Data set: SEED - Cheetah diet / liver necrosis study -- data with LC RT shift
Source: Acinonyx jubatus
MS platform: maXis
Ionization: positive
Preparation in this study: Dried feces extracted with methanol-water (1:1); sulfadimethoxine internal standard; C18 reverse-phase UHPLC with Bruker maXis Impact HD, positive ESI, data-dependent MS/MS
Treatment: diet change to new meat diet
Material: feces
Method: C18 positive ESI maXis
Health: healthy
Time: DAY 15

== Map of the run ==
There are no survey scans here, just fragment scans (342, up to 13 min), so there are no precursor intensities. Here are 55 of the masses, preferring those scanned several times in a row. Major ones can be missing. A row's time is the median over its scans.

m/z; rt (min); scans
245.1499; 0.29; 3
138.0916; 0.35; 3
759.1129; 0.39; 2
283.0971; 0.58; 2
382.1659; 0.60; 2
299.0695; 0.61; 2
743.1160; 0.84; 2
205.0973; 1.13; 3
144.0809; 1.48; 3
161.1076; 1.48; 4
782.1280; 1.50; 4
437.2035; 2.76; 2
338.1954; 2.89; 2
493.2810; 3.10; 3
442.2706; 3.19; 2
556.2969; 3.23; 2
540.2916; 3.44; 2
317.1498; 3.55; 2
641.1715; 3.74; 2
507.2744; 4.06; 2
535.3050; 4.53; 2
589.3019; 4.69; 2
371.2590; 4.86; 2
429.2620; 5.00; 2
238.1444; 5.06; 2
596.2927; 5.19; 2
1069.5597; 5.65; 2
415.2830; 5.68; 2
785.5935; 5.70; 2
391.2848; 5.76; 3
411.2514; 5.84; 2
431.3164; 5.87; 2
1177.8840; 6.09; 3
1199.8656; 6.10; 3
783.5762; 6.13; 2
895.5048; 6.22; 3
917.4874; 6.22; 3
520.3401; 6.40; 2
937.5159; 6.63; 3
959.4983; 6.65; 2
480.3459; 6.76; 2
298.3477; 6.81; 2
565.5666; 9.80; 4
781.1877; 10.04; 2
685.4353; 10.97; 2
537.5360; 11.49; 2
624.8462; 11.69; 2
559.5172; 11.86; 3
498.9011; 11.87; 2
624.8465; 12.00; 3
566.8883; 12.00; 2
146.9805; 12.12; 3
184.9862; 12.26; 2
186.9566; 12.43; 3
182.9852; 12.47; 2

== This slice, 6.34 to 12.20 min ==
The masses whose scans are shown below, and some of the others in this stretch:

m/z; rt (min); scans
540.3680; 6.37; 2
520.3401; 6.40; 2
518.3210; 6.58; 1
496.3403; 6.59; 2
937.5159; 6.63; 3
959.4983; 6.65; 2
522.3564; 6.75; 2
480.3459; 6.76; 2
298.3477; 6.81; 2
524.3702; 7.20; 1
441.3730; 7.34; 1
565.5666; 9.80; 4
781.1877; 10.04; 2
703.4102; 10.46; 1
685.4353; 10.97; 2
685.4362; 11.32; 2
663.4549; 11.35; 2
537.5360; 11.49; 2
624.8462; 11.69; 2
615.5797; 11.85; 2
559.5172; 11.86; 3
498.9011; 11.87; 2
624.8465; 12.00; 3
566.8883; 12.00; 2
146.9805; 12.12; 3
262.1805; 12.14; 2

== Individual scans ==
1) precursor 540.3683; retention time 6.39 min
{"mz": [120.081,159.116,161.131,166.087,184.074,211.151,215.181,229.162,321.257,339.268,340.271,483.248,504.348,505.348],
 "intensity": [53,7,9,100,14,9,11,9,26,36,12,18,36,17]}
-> [M+H]+ of Phe-DCA (C33H49NO5); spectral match. CC(CCC(=O)NC(Cc1ccccc1)C(=O)O)C1CCC2C3CCC4CC(O)CCC4(C)C3CC(O)C12C The isomer Phenylalanine conjugated chenodeoxycholic acid (CC(CCC(=O)NC(Cc1ccccc1)C(=O)O)C1CCC2C3C(O)CC4CC(O)CCC4(C)C3CCC12C) fits about as well.

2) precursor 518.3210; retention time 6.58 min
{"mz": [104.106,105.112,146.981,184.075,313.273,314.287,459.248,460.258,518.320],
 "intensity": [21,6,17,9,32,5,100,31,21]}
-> [M+Na]+ of C24H50NO7P. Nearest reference: LPC 16:0; the fit is partial. Branching and the place of the chain on the backbone are not determined.

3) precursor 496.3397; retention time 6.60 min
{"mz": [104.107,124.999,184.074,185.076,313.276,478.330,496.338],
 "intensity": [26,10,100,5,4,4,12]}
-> Appears at about the same time as scan 2, and together they fit one molecule, C24H50NO7P, as [M+Na]+ there and [M+H]+ here. LPC 16:0, C24H50NO7P, [M+H]+; lysophosphatidylcholine by its class-specific fragments. Branching and the place of the chain on the backbone are not determined.

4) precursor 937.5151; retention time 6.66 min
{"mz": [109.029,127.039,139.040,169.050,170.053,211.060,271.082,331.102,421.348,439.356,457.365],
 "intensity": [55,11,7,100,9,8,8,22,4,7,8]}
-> Ion formula C49H77O17+; adduct and structure open. (p = 0.94)

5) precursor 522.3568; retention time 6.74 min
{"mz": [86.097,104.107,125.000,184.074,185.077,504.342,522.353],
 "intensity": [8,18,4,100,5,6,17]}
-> Fragments are those of a lysophosphatidylcholine. Mass fits LPC 18:1, C26H52NO7P, as [M+H]+.

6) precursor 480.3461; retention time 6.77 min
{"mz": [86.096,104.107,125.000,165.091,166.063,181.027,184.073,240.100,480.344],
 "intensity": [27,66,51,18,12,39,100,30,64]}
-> C24H51NO6P+; most likely C24H50NO6P as [M+H]+. No structure assigned. (p = 0.99)

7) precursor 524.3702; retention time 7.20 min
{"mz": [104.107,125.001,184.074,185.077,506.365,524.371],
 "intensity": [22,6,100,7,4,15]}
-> Fragments are those of a lysophosphatidylcholine. Mass fits LPC 18:0, C26H54NO7P, as [M+H]+. The spectrum gives chain length, not branching or attachment site.

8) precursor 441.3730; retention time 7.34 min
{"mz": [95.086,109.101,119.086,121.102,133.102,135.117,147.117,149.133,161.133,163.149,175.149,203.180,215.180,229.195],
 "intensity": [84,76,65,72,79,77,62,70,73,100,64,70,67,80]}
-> Ion formula C30H49O2+; adduct and structure open. (p = 1.00)

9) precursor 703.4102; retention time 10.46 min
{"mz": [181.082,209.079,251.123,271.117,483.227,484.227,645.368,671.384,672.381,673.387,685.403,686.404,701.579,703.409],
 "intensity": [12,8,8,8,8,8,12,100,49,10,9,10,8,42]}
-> Ion C35H53F2N8O5+; neutral C35H52F2N8O5, RDBE 13; structure open.

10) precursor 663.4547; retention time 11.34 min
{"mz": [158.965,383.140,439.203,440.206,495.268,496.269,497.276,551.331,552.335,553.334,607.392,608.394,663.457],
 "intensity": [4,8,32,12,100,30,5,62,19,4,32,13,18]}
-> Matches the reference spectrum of Tris(2,4-di-tert-butylphenyl)phosphate. Formula C42H63O4P, ion [M+H]+, structure CC(C)(C)c1ccc(OP(=O)(Oc2ccc(C(C)(C)C)cc2C(C)(C)C)Oc2ccc(C(C)(C)C)cc2C(C)(C)C)c(C(C)(C)C)c1.

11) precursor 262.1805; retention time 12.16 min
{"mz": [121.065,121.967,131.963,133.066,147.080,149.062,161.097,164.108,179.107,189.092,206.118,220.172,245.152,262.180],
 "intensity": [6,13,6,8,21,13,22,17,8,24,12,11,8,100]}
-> Ion formula C16H24NO2+; adduct and structure open. (p = 0.98)

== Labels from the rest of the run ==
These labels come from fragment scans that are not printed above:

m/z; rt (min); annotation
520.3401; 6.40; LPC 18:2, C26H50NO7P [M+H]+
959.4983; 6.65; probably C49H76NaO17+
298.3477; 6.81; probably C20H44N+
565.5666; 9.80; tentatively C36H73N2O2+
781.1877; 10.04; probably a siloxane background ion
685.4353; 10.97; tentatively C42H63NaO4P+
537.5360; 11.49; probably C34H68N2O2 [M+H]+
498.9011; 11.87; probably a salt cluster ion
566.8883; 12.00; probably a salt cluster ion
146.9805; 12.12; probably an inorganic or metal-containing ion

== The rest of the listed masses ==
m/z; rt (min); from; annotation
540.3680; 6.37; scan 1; putatively Phe-DCA or an isomer, C33H49NO5 [M+H]+
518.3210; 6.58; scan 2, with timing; probably [M+Na]+ of the molecule that gives 496.3403 (LPC 16:0)
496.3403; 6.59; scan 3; LPC 16:0, C24H50NO7P [M+H]+
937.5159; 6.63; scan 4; C49H77O17+
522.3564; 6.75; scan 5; LPC 18:1, C26H52NO7P [M+H]+
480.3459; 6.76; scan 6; probably C24H50NO6P [M+H]+
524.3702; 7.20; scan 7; LPC 18:0, C26H54NO7P [M+H]+
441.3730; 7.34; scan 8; C30H49O2+
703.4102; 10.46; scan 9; C35H53F2N8O5+
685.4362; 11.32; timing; probably [M+Na]+ of the molecule that gives 663.4549 (putatively Tris(2,4-di-tert-butylphenyl)phosphate), usually a lab contaminant
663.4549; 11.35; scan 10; putatively Tris(2,4-di-tert-butylphenyl)phosphate, C42H63O4P [M+H]+, usually a lab contaminant
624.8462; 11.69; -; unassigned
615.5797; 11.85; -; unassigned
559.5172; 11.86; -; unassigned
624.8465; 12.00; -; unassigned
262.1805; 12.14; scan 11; C16H24NO2+

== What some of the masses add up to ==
- At 6.59 min, 2 masses probably come from one molecule, LPC 16:0 (C24H50NO7P): 496.3403 [M+H]+ and 518.3210 [M+Na]+.
- At 11.35 min, 2 masses probably come from one molecule, putatively Tris(2,4-di-tert-butylphenyl)phosphate (C42H63O4P), usually a lab contaminant: 663.4549 [M+H]+ and 685.4362 [M+Na]+.